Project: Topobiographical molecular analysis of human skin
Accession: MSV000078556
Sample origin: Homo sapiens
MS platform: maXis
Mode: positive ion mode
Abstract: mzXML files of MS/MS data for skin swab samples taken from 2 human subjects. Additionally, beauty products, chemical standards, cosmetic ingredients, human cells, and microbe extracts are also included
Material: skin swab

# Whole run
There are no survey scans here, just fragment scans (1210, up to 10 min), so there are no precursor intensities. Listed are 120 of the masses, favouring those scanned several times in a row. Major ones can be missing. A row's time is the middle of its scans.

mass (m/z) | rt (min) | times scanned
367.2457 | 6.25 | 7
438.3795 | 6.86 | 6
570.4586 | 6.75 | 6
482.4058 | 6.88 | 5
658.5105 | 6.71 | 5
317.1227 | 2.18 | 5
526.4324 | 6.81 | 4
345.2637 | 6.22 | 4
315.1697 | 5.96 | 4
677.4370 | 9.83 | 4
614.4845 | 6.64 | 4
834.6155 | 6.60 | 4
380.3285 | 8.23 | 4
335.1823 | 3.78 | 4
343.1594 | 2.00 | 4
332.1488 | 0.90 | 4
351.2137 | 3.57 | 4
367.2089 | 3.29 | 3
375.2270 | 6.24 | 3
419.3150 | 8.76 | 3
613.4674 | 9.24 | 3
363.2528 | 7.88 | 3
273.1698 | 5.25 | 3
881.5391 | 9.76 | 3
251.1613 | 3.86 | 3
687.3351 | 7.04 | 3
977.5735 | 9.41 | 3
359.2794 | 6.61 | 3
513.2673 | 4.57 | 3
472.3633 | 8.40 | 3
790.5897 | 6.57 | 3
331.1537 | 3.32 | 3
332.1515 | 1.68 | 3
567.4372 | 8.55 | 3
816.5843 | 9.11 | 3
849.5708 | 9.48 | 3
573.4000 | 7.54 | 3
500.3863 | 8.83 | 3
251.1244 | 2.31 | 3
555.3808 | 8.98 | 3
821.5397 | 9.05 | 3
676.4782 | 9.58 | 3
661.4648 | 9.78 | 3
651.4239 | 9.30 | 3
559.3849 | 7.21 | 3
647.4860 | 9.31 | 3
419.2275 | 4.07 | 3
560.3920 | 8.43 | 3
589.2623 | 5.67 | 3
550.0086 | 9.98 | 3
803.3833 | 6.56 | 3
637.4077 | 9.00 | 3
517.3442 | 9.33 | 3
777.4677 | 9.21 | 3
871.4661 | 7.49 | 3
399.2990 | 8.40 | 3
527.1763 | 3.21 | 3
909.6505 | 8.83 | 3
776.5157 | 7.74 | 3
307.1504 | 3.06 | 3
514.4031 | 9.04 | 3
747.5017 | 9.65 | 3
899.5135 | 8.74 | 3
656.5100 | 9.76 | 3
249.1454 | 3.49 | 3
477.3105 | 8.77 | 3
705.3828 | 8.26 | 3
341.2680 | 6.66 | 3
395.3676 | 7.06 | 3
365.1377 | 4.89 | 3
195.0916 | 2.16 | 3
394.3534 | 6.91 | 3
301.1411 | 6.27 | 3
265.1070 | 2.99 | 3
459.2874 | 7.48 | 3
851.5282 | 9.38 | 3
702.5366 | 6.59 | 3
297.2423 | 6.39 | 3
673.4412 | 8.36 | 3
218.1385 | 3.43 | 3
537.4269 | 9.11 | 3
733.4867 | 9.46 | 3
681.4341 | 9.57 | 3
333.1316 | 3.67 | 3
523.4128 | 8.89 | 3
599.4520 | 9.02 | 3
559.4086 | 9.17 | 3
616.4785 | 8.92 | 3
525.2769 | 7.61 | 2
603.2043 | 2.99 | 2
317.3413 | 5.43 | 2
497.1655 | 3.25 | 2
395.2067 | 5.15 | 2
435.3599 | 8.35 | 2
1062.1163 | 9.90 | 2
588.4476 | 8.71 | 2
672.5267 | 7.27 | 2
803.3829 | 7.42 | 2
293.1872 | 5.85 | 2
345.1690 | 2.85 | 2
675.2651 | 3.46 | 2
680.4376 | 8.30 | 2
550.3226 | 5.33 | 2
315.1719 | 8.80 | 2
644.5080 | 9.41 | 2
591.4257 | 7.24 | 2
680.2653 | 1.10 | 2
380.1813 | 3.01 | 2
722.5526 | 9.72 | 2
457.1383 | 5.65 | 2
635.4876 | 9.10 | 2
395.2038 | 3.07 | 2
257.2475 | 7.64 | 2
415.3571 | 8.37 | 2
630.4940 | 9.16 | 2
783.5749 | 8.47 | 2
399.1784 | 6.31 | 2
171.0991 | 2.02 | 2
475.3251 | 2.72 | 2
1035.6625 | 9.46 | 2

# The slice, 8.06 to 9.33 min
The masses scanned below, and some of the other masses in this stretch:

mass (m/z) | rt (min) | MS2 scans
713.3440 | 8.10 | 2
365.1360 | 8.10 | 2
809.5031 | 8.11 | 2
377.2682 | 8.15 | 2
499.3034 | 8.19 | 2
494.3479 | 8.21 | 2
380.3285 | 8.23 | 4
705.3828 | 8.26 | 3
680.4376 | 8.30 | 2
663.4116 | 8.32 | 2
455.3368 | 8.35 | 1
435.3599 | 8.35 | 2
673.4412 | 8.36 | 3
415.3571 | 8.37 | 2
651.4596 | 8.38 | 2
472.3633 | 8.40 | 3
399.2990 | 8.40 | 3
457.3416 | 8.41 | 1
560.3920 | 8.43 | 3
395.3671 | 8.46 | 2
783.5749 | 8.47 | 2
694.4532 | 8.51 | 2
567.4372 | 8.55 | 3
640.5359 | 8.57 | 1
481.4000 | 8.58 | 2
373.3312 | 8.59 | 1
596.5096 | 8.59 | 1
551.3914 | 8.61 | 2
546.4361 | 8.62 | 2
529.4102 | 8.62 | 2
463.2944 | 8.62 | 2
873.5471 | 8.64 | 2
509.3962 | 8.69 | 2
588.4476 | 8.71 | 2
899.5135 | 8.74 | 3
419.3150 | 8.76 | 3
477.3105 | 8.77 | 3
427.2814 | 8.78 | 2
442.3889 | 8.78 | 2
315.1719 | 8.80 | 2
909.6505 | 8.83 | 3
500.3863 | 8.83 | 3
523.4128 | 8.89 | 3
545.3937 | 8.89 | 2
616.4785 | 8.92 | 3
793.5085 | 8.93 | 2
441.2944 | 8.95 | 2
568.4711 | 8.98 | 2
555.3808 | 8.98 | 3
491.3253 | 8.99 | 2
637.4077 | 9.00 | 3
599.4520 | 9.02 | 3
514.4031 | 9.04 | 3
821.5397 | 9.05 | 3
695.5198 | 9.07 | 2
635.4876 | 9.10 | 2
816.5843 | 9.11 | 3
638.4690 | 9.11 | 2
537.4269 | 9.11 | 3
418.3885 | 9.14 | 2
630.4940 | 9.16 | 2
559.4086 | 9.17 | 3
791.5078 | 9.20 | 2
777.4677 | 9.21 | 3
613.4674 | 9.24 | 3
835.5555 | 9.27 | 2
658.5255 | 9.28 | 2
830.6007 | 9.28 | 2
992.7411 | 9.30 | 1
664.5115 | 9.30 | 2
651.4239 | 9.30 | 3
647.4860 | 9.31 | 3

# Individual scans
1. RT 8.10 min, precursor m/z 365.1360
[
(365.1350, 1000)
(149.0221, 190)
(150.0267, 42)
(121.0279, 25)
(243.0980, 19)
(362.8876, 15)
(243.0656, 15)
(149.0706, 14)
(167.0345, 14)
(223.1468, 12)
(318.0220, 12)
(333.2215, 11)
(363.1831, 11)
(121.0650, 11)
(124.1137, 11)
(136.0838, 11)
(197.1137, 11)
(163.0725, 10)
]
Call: Best ion formula, uncertain: C20H22NaO5+. Estimated probability 0.68.
Possible structures for C20H22O5 [M+Na]+ (probability):
  Di(propylene glycol) dibenzoate, CC(COCC(C)OC(=O)c1ccccc1)OC(=O)c1ccccc1, p=14%
  3-(3-benzoyloxypropoxy)propyl benzoate, O=C(OCCCOCCCOC(=O)c1ccccc1)c1ccccc1, p=8%
  [2-(benzoyloxymethyl)-2-(hydroxymethyl)butyl] benzoate, CCC(CO)(COC(=O)c1ccccc1)COC(=O)c1ccccc1, p=7%
  2-(2-benzoyloxypropoxy)propyl benzoate, CC(COC(=O)c1ccccc1)OCC(C)OC(=O)c1ccccc1, p=5%
  something else, p=66%
Peaks:
  121.0279 = C7H5O2+
  121.0650 = C8H9O+
  149.0221 = C8H5O3+
  167.0345 = C8H7O4+ (loss of C12H15NaO)
  243.0656 = C14H11O4+ (loss of C6H11NaO)
  365.1350 = C20H22NaO5+ precursor

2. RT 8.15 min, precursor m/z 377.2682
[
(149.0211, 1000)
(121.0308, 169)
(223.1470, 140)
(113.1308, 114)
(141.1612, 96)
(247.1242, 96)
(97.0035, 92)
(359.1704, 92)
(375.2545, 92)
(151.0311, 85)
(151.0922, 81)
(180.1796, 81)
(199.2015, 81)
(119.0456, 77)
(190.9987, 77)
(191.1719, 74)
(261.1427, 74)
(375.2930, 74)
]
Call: Best ion formula, uncertain: C23H37O4+. Estimated probability 0.83. Likely class: Benzene and substituted derivatives.
Possible structures for C23H36O4 [M+H]+ (probability):
  2-O-decyl 1-O-pentyl benzene-1,2-dicarboxylate, CCCCCCCCCCOC(=O)c1ccccc1C(=O)OCCCCC, p=18%
  1-O-hexyl 2-O-(7-methyloctyl) benzene-1,2-dicarboxylate, CCCCCCOC(=O)c1ccccc1C(=O)OCCCCCCC(C)C, p=5%
  1-O-heptyl 2-O-octan-4-yl benzene-1,2-dicarboxylate, CCCCCCCOC(=O)c1ccccc1C(=O)OC(CCC)CCCC, p=4%
  CCCCCCCOC(=O)c1ccccc1C(=O)OC(CC)C(C)CCC, p=4%
  something else, p=69%
Peaks:
  113.1308 = C8H17+
  141.1612 = C10H21+
  149.0211 = C8H5O3+

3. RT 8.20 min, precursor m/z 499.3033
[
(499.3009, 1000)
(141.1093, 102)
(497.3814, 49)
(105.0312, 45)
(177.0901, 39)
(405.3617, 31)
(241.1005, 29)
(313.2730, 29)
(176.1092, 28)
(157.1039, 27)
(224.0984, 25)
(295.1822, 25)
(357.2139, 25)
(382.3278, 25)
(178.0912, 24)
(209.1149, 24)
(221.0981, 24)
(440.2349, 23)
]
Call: Composition C28H44NaO6+; not identified further. This ion alone may not settle the call.

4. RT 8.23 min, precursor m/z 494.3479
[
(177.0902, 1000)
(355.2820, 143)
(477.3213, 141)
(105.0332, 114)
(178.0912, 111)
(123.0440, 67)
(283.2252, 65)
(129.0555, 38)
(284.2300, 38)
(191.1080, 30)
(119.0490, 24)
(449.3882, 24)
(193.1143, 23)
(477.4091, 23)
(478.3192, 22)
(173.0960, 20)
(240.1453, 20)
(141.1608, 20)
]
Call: Likely formula C28H44O6 ([M+NH4]+, ion C28H48NO6+). Estimated probability 0.94.
Peaks:
  105.0332 = C7H5O+
  123.0440 = C7H7O2+
  177.0902 = C11H13O2+
  283.2252 = C17H31O3+
  355.2820 = C21H39O4+ (loss of C7H9NO2)
  477.3213 = C28H45O6+ (loss of NH3)

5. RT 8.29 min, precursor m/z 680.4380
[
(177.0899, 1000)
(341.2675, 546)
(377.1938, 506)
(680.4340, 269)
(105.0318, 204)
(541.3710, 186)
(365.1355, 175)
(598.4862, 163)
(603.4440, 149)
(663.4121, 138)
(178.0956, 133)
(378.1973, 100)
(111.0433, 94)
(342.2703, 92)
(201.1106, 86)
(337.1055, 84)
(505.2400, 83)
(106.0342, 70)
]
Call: Likely formula C37H58O10 ([M+NH4]+, ion C37H62NO10+). Estimated probability 0.82.
Peaks:
  105.0318 = C7H5O+
  111.0433 = C6H7O2+
  177.0899 = C11H13O2+
  201.1106 = C10H17O4+
  337.1055 = C20H17O5+
  341.2675 = C20H37O4+
  365.1355 = C22H21O5+
  377.1938 = C21H29O6+
  541.3710 = C30H53O8+ (loss of C7H9NO2)
  663.4121 = C37H59O10+ (loss of NH3)
  680.4340 = C37H62NO10+ precursor

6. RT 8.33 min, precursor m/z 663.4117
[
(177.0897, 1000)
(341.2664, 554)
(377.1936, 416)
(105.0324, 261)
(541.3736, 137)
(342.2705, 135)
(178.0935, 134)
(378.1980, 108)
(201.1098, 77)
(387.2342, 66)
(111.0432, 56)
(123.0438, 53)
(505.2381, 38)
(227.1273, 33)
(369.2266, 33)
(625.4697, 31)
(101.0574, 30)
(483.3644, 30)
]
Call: Comes out with scan 5, and the two masses fit one molecule, C37H58O10, as [M+NH4]+ there and [M+H]+ here. The ion is then C37H59O10+.
Peaks:
  105.0324 = C7H5O+
  111.0432 = C6H7O2+
  123.0438 = C7H7O2+
  177.0897 = C11H13O2+
  201.1098 = C10H17O4+
  341.2664 = C20H37O4+
  377.1936 = C21H29O6+
  387.2342 = C20H35O7+
  541.3736 = C30H53O8+ (loss of C7H6O2)

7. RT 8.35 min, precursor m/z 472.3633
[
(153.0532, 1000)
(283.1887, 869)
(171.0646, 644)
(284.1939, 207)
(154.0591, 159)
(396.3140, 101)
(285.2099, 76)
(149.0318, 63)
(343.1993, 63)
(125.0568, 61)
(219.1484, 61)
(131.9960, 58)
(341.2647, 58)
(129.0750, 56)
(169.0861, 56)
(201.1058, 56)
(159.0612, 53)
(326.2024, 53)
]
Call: Likely formula C26H46O6 ([M+NH4]+, ion C26H50NO6+). This scan alone may not settle the call. Estimated probability 0.79.
Peaks:
  153.0532 = C8H9O3+
  169.0861 = C9H13O3+
  171.0646 = C8H11O4+
  283.1887 = C16H27O4+ (loss of C10H23NO2)
  341.2647 = C20H37O4+ (loss of C6H13NO2)

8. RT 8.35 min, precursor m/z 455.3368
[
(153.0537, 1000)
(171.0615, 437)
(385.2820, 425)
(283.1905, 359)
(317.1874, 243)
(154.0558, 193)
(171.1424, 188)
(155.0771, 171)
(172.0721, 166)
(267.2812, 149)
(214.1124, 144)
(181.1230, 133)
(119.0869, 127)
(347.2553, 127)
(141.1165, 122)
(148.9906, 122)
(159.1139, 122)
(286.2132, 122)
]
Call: Best ion formula, uncertain: C26H47O6+. This ion alone may not settle the call. Some main peaks are unassigned, so the spectrum may be mixed.

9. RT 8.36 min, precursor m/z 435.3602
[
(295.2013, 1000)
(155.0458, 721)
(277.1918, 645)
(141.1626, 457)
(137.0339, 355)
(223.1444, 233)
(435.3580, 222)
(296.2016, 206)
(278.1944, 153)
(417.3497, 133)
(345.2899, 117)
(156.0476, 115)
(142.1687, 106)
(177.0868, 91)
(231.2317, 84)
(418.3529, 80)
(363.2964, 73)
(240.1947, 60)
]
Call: Likely formula C24H51O4P ([M+H]+, ion C24H52O4P+). Estimated probability 0.72.
Peaks:
  137.0339 = C4H10O3P+
  141.1626 = C10H21+
  155.0458 = C4H12O4P+
  277.1918 = C14H30O3P+ (loss of C10H22O)
  295.2013 = C14H32O4P+ (loss of C10H20)
  363.2964 = C20H44O3P+ (loss of C4H8O)
  417.3497 = C24H50O3P+ (loss of H2O)
  435.3580 = C24H52O4P+ precursor

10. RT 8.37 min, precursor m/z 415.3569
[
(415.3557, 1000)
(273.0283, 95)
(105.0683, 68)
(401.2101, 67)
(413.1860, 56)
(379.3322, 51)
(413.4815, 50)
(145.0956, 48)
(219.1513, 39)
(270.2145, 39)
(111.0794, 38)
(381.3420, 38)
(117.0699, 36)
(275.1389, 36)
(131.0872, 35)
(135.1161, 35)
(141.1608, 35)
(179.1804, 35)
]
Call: Best ion formula, uncertain: C28H47O2+. This scan alone may not settle the call.

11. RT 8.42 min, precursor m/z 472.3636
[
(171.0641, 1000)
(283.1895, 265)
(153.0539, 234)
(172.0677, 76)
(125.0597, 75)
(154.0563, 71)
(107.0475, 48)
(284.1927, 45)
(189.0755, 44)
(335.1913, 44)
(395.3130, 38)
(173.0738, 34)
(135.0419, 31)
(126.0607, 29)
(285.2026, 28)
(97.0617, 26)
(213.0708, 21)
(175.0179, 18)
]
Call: Best ion formula, uncertain: C26H50NO6+. Estimated probability 0.69.
Peaks:
  107.0475 = C7H7O+
  125.0597 = C7H9O2+
  153.0539 = C8H9O3+
  171.0641 = C8H11O4+
  189.0755 = C8H13O5+
  283.1895 = C16H27O4+ (loss of C10H23NO2)

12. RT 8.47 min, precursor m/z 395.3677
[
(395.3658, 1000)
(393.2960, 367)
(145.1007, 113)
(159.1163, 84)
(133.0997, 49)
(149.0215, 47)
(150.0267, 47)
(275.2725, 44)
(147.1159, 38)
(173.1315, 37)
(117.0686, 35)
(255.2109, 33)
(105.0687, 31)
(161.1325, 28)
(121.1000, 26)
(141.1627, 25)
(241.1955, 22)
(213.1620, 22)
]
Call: Best ion formula, uncertain: C29H47+.

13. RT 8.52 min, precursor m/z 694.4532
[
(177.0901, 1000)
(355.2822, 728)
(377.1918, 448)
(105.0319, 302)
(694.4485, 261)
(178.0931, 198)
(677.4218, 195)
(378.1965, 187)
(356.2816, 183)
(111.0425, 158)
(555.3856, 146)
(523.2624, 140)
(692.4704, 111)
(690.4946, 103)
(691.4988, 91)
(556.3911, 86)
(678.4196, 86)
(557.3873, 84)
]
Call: Likely formula C38H60O10 ([M+NH4]+, ion C38H64NO10+). Estimated probability 0.72.
Peaks:
  105.0319 = C7H5O+
  111.0425 = C6H7O2+
  177.0901 = C11H13O2+
  355.2822 = C21H39O4+
  356.2816 = C20H38NO4+
  555.3856 = C31H55O8+ (loss of C7H9NO2)
  556.3911 = C34H54NO5+ (loss of C4H10O5)
  677.4218 = C38H61O10+ (loss of NH3)
  678.4196 = C37H60NO10+ (loss of CH4)
  694.4485 = C38H64NO10+ precursor

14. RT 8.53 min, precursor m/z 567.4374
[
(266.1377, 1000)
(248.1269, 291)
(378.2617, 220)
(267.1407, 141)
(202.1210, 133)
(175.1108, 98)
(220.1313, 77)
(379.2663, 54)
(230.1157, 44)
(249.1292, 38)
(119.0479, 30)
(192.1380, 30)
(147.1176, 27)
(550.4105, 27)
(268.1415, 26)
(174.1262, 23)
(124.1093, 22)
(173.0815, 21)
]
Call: Best ion formula, uncertain: C32H59N2O6+. This scan alone may not settle the call. Estimated probability 0.72.
Peaks:
  175.1108 = C12H15O+
  202.1210 = C13H16NO+
  220.1313 = C13H18NO2+
  230.1157 = C14H16NO2+
  248.1269 = C14H18NO3+
  266.1377 = C14H20NO4+
  378.2617 = C22H36NO4+ (loss of C10H23NO2)

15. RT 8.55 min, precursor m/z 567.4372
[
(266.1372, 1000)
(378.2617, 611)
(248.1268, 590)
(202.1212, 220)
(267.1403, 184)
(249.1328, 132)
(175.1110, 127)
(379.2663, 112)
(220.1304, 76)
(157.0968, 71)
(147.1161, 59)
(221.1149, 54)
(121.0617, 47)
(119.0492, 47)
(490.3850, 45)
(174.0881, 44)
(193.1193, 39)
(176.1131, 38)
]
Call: Best ion formula, uncertain: C32H59N2O6+. This scan alone may not settle the call. Estimated probability 0.71.
Peaks:
  119.0492 = C8H7O+
  121.0617 = C3H9N2O3+
  147.1161 = C11H15+
  157.0968 = C7H13N2O2+
  175.1110 = C12H15O+
  202.1212 = C13H16NO+
  220.1304 = C13H18NO2+
  221.1149 = C13H17O3+
  248.1268 = C14H18NO3+
  266.1372 = C14H20NO4+
  378.2617 = C22H36NO4+ (loss of C10H23NO2)
  490.3850 = C30H52NO4+ (loss of C2H7NO2)

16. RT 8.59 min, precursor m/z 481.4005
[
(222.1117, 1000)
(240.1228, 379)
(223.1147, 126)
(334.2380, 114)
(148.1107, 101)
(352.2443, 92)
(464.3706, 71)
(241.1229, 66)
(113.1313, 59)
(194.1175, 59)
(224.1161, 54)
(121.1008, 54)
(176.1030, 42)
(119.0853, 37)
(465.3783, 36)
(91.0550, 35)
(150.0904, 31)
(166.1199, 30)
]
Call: Likely formula C28H49NO4 ([M+NH4]+, ion C28H53N2O4+). This scan alone may not settle the call. Estimated probability 0.75.
Peaks:
  113.1313 = C8H17+
  121.1008 = C9H13+
  148.1107 = C10H14N+
  194.1175 = C11H16NO2+
  222.1117 = C12H16NO3+
  240.1228 = C12H18NO4+
  241.1229 = C16H17O2+
  352.2443 = C20H34NO4+ (loss of C8H19N)
  464.3706 = C28H50NO4+ (loss of NH3)

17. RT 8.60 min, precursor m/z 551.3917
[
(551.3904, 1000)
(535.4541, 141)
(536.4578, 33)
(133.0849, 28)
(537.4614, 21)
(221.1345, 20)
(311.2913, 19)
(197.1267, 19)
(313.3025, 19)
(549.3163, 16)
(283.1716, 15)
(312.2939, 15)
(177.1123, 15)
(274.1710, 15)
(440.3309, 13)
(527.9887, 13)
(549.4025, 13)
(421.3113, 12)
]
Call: Composition C30H56NaO7+; not identified further. This ion alone may not settle the call.

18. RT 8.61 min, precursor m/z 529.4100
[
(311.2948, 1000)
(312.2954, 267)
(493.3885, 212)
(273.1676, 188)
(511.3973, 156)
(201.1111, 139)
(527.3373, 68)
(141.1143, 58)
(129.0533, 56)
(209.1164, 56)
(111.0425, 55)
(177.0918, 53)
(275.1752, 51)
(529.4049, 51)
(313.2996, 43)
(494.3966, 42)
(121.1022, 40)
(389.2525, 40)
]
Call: Likely formula C30H56O7 ([M+H]+, ion C30H57O7+). Estimated probability 0.94.
Peaks:
  111.0425 = C6H7O2+
  121.1022 = C9H13+
  129.0533 = C6H9O3+
  177.0918 = C11H13O2+
  201.1111 = C10H17O4+
  209.1164 = C12H17O3+
  273.1676 = C14H25O5+
  275.1752 = C21H23+
  311.2948 = C20H39O2+
  389.2525 = C20H37O7+ (loss of C10H20)
  493.3885 = C30H53O5+ (loss of 2 H2O)
  511.3973 = C30H55O6+ (loss of H2O)
  529.4049 = C30H57O7+ precursor

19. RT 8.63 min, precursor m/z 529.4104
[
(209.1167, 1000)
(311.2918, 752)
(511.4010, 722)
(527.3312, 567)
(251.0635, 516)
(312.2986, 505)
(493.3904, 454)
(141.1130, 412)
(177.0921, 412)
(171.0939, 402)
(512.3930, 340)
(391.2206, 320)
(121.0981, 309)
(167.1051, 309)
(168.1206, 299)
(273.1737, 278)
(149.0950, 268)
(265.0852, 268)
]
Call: Composition C30H57O7+; not identified further. This scan alone may not settle the call.

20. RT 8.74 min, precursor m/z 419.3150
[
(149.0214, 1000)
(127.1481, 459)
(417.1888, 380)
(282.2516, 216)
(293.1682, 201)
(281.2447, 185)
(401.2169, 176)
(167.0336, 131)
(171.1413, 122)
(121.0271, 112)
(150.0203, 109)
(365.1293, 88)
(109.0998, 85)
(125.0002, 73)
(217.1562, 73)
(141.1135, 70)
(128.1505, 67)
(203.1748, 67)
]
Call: Best ion formula, uncertain: C26H43O4+. Estimated probability 0.61. Likely class: Benzene and substituted derivatives.
Peaks:
  109.0998 = C8H13+
  121.0271 = C7H5O2+
  127.1481 = C9H19+
  149.0214 = C8H5O3+
  167.0336 = C8H7O4+
  217.1562 = C15H21O+
  281.2447 = C18H33O2+ (loss of C8H10O2)

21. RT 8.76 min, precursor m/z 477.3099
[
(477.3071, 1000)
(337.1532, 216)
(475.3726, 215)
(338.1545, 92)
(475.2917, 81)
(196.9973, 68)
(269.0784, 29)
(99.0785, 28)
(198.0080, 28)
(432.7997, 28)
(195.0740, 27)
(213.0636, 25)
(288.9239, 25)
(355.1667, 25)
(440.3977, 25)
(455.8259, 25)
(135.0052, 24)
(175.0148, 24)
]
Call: Composition C26H47NaO4P+; not identified further. This scan alone may not settle the call.

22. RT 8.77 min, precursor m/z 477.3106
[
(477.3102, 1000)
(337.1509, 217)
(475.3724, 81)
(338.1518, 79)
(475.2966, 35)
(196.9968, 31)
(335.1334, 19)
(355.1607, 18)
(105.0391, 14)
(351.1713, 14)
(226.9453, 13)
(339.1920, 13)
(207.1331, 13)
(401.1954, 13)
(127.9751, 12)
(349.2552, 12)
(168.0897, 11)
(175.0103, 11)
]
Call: Likely formula C26H47O4P ([M+Na]+, ion C26H47NaO4P+). Estimated probability 0.89.
Possible structures for C26H47O4P [M+Na]+ (probability):
  bis(8-methylnonyl) phenyl phosphate, CC(C)CCCCCCCOP(=O)(OCCCCCCCC(C)C)Oc1ccccc1, p=41%
  didecyl phenyl phosphate, CCCCCCCCCCOP(=O)(OCCCCCCCCCC)Oc1ccccc1, p=22%
  (4-hydroxyphenyl) bis(8-methylnonyl) phosphite, CC(C)CCCCCCCOP(OCCCCCCCC(C)C)Oc1ccc(O)cc1, p=5%
  something else, p=32%
Peaks:
  175.0103 = C4H9NaO4P+
  335.1334 = C16H25NaO4P+ (loss of C10H22)
  337.1509 = C16H27NaO4P+ (loss of C10H20)
  351.1713 = C17H29NaO4P+ (loss of C9H18)
  477.3102 = C26H47NaO4P+ precursor

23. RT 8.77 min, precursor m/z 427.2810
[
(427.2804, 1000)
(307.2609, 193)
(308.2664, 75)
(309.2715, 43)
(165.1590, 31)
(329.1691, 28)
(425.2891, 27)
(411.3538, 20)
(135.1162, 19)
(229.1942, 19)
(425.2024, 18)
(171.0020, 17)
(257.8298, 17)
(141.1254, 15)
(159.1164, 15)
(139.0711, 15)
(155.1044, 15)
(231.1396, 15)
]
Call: Best ion formula, uncertain: C25H40NaO4+. This ion alone may not settle the call. Estimated probability 0.70.
Peaks:
  135.1162 = C10H15+
  139.0711 = C6H12NaO2+
  141.1254 = C9H17O+
  159.1164 = C12H15+
  229.1942 = C17H25+ (loss of C8H15NaO4)
  329.1691 = C18H26NaO4+ (loss of C7H14)
  427.2804 = C25H40NaO4+ precursor

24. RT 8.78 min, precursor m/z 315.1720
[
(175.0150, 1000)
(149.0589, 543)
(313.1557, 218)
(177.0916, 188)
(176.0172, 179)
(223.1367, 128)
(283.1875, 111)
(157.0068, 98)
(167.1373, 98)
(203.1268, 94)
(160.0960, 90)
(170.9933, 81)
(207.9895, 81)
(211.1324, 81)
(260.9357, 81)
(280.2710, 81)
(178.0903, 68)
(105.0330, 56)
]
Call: Likely formula C16H27O4P ([M+H]+, ion C16H28O4P+).

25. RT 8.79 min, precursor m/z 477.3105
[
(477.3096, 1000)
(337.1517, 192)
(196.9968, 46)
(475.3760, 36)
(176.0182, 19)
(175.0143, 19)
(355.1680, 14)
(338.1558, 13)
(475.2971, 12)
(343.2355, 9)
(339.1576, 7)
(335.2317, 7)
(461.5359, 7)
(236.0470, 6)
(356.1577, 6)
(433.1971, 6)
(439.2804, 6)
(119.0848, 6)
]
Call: Likely formula C26H47O4P ([M+Na]+, ion C26H47NaO4P+). Estimated probability 0.91.
Possible structures for C26H47O4P [M+Na]+ (probability):
  bis(8-methylnonyl) phenyl phosphate, CC(C)CCCCCCCOP(=O)(OCCCCCCCC(C)C)Oc1ccccc1, p=41%
  didecyl phenyl phosphate, CCCCCCCCCCOP(=O)(OCCCCCCCCCC)Oc1ccccc1, p=22%
  (4-hydroxyphenyl) bis(8-methylnonyl) phosphite, CC(C)CCCCCCCOP(OCCCCCCCC(C)C)Oc1ccc(O)cc1, p=5%
  something else, p=32%
Peaks:
  337.1517 = C16H27NaO4P+ (loss of C10H20)
  477.3096 = C26H47NaO4P+ precursor

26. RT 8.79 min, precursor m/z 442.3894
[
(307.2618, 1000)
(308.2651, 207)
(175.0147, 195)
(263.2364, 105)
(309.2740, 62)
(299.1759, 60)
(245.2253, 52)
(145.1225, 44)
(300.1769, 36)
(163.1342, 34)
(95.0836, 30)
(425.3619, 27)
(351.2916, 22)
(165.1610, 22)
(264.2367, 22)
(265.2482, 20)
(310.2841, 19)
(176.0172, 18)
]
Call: Likely formula C26H48O4 ([M+NH4]+, ion C26H52NO4+). Some main peaks are unassigned, so the spectrum may be mixed.

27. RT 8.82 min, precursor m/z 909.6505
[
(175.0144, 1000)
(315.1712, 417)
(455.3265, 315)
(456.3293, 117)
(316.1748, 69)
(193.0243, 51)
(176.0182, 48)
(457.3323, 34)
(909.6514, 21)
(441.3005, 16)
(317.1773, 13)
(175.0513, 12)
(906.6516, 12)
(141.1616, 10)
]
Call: Appears at about the same time as scan 22, and together they fit one molecule, C26H47O4P, as [M+Na]+ there and [2M+H]+ here. So this ion is probably C52H95O8P2+.
Possible structures for C26H47O4P [2M+H]+ (probability):
  bis(8-methylnonyl) phenyl phosphate, CC(C)CCCCCCCOP(=O)(OCCCCCCCC(C)C)Oc1ccccc1, p=17%
  didecyl phenyl phosphate, CCCCCCCCCCOP(=O)(OCCCCCCCCCC)Oc1ccccc1, p=12%
  (4-hydroxyphenyl) bis(8-methylnonyl) phosphite, CC(C)CCCCCCCOP(OCCCCCCCC(C)C)Oc1ccc(O)cc1, p=7%
  something else, p=64%
Peaks:
  175.0144 = C6H8O4P+
  193.0243 = C6H10O5P+
  909.6514 = C52H95O8P2+ precursor

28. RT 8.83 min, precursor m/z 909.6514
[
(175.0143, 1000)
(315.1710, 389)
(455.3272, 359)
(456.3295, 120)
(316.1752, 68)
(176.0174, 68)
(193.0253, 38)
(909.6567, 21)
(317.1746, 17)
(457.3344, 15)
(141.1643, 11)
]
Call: Appears at about the same time as scan 22, and the two masses fit one molecule, C26H47O4P, as [M+Na]+ there and [2M+H]+ here. So this ion is probably C52H95O8P2+.
Possible structures for C26H47O4P [2M+H]+ (probability):
  bis(8-methylnonyl) phenyl phosphate, CC(C)CCCCCCCOP(=O)(OCCCCCCCC(C)C)Oc1ccccc1, p=17%
  didecyl phenyl phosphate, CCCCCCCCCCOP(=O)(OCCCCCCCCCC)Oc1ccccc1, p=12%
  (4-hydroxyphenyl) bis(8-methylnonyl) phosphite, CC(C)CCCCCCCOP(OCCCCCCCC(C)C)Oc1ccc(O)cc1, p=7%
  something else, p=64%
Peaks:
  175.0143 = C6H8O4P+

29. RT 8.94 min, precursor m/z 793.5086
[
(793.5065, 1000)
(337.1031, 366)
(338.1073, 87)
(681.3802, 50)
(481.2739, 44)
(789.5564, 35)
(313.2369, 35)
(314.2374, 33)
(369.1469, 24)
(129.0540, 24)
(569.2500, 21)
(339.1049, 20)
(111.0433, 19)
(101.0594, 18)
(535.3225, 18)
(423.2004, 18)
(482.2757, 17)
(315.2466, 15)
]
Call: Likely formula C42H74O12 ([M+Na]+, ion C42H74NaO12+). Estimated probability 0.81.
Peaks:
  101.0594 = C5H9O2+
  111.0433 = C6H7O2+
  129.0540 = C6H9O3+
  569.2500 = C26H42NaO12+
  681.3802 = C34H58NaO12+ (loss of C8H16)
  793.5065 = C42H74NaO12+ precursor

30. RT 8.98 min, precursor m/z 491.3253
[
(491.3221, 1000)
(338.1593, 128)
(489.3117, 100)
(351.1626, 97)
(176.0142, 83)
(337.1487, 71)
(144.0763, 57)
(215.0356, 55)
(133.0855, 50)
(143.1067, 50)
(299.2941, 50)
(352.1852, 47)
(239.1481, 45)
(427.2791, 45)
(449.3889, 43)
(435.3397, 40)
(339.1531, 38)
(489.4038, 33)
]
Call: Best ion formula, uncertain: C27H49NaO4P+. This ion alone may not settle the call.

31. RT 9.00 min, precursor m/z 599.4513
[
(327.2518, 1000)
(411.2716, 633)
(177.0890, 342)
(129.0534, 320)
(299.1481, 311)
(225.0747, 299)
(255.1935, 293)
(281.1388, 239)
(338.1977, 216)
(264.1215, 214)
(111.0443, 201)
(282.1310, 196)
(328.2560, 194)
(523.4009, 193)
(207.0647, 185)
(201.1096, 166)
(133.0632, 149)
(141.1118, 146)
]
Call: Likely formula C34H62O8 ([M+H]+, ion C34H63O8+). Estimated probability 0.89. Likely class: Fatty Acyls.
Peaks:
  111.0443 = C6H7O2+
  129.0534 = C6H9O3+
  133.0632 = C9H9O+
  177.0890 = C11H13O2+
  201.1096 = C10H17O4+
  207.0647 = C11H11O4+
  225.0747 = C11H13O5+
  255.1935 = C15H27O3+
  281.1388 = C15H21O5+
  299.1481 = C15H23O6+
  327.2518 = C19H35O4+
  411.2716 = C23H39O6+ (loss of C11H24O2)
  523.4009 = C31H55O6+ (loss of C3H8O2)

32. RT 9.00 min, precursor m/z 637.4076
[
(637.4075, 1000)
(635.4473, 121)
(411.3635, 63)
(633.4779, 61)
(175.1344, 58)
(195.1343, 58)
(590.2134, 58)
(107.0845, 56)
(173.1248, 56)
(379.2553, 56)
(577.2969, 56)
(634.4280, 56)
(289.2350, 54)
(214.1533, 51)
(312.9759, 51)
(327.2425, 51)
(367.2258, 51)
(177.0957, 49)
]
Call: Appears at about the same time as scan 31, and together they fit one molecule, C34H62O8, as [M+H]+ there and [M+K]+ here. So this ion is probably C34H62KO8+.

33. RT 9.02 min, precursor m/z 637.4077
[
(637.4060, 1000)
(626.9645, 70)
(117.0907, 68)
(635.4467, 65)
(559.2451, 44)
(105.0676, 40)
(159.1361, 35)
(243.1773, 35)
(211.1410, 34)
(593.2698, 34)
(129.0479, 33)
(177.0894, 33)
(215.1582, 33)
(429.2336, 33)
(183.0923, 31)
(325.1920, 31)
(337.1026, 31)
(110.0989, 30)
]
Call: Appears at about the same time as scan 31, and the two masses fit one molecule, C34H62O8, as [M+H]+ there and [M+K]+ here. That would make the ion C34H62KO8+.

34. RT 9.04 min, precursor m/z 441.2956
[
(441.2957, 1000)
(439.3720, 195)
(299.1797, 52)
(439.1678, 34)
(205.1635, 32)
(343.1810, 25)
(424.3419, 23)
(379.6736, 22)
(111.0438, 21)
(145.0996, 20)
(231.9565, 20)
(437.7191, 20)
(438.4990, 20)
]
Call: Composition C26H42NaO4+; not identified further. This ion alone may not settle the call.

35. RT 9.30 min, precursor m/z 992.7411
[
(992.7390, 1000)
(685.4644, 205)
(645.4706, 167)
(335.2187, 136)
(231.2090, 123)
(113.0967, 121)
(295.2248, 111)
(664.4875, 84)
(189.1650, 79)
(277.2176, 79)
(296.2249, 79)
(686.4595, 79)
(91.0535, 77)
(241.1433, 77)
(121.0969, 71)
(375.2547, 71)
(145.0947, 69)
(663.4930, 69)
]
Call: Best ion formula, uncertain: C57H102NO12+. Estimated probability 0.60.
Peaks:
  91.0535 = C7H7+
  113.0967 = C7H13O+
  189.1650 = C14H21+
  231.2090 = C17H27+
  241.1433 = C13H21O4+
  277.2176 = C18H29O2+
  295.2248 = C18H31O3+
  335.2187 = C20H31O4+
  645.4706 = C39H65O7+
  663.4930 = C36H71O10+
  992.7390 = C57H102NO12+ precursor

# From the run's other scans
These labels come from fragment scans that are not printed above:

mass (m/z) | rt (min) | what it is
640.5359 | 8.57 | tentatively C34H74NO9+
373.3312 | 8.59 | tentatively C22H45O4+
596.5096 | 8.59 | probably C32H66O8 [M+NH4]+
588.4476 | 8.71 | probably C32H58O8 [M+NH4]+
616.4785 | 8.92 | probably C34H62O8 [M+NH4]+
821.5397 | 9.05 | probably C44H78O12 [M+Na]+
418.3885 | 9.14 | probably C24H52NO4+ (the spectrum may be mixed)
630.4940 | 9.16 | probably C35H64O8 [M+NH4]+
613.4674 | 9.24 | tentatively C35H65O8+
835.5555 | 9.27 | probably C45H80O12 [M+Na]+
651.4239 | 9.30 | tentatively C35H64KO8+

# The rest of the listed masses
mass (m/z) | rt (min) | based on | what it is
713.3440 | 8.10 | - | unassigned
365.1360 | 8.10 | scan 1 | tentatively C20H22NaO5+
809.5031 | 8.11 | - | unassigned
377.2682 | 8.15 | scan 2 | tentatively C23H37O4+
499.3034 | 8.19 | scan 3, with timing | probably [M+Na]+ of the molecule that gives 494.3479 (C28H44O6)
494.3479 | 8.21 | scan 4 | probably C28H44O6 [M+NH4]+
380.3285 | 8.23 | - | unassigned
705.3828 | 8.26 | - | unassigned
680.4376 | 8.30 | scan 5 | probably C37H58O10 [M+NH4]+
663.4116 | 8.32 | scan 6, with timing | probably [M+H]+ of the molecule that gives 680.4376 (C37H58O10)
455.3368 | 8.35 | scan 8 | tentatively C26H47O6+ (the spectrum may be mixed)
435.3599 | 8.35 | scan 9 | probably C24H51O4P [M+H]+
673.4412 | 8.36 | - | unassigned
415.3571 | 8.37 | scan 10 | tentatively C28H47O2+
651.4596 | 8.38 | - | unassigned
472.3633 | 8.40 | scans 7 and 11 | probably C26H46O6 [M+NH4]+
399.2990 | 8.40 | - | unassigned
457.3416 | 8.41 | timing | probably [M+Na]+ of the molecule that gives 435.3599 (C24H51O4P)
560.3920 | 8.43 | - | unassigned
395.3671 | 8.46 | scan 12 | tentatively C29H47+
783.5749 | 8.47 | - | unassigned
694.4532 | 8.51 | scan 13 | probably C38H60O10 [M+NH4]+
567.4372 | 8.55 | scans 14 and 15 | tentatively C32H59N2O6+
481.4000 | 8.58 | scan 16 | probably C28H49NO4 [M+NH4]+
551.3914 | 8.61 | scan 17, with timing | probably [M+Na]+ of the molecule that gives 529.4102 (C30H56O7)
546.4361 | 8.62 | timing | probably [M+NH4]+ of the molecule that gives 529.4102 (C30H56O7)
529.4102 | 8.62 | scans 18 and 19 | probably C30H56O7 [M+H]+
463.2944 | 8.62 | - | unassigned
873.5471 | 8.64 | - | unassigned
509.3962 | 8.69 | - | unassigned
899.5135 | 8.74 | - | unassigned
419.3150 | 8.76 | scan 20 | tentatively C26H43O4+
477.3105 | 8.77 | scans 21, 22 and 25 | probably C26H47O4P [M+Na]+
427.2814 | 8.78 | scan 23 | tentatively C25H40NaO4+
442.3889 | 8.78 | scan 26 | probably C26H48O4 [M+NH4]+ (the spectrum may be mixed)
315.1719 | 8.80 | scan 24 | probably C16H27O4P [M+H]+
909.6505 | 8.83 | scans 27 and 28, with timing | probably [2M+H]+ of the molecule that gives 477.3105 (C26H47O4P)
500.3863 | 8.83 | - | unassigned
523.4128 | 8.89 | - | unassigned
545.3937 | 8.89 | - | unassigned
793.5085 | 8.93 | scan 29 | probably C42H74O12 [M+Na]+
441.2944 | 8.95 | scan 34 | probably C26H42NaO4+
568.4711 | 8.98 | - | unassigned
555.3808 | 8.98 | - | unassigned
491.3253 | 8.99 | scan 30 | tentatively C27H49NaO4P+
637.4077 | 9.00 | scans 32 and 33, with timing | probably [M+K]+ of the molecule that gives 599.4520 (C34H62O8)
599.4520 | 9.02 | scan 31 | probably C34H62O8 [M+H]+
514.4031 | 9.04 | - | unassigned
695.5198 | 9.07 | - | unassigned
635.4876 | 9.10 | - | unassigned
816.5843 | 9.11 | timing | probably [M+NH4]+ of the molecule that gives 821.5397 (C44H78O12)
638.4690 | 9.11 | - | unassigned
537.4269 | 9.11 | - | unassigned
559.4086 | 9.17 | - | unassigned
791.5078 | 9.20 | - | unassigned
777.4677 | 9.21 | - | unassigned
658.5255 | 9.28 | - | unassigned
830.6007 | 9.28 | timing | probably [M+NH4]+ of the molecule that gives 835.5555 (C45H80O12)
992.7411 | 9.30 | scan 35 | tentatively C57H102NO12+
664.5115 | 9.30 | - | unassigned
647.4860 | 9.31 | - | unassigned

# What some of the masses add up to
- At 8.21 min, 2 masses probably come from one molecule, C28H44O6: 494.3479 [M+NH4]+ and 499.3034 [M+Na]+.
- At 8.30 min, 2 masses probably come from one molecule, C37H58O10: 680.4376 [M+NH4]+ and 663.4116 [M+H]+.
- At 8.35 min, 2 masses probably come from one molecule, C24H51O4P: 435.3599 [M+H]+ and 457.3416 [M+Na]+.
- At 8.62 min, 3 masses probably come from one molecule, C30H56O7: 529.4102 [M+H]+, 551.3914 [M+Na]+ and 546.4361 [M+NH4]+.
- At 8.77 min, 2 masses probably come from one molecule, C26H47O4P: 477.3105 [M+Na]+ and 909.6505 [2M+H]+.
- At 9.02 min, 2 masses probably come from one molecule, C34H62O8: 599.4520 [M+H]+ and 637.4077 [M+K]+.
- At 9.05 min, 2 masses probably come from one molecule, C44H78O12: 821.5397 [M+Na]+ and 816.5843 [M+NH4]+.
- At 9.27 min, 2 masses probably come from one molecule, C45H80O12: 835.5555 [M+Na]+ and 830.6007 [M+NH4]+.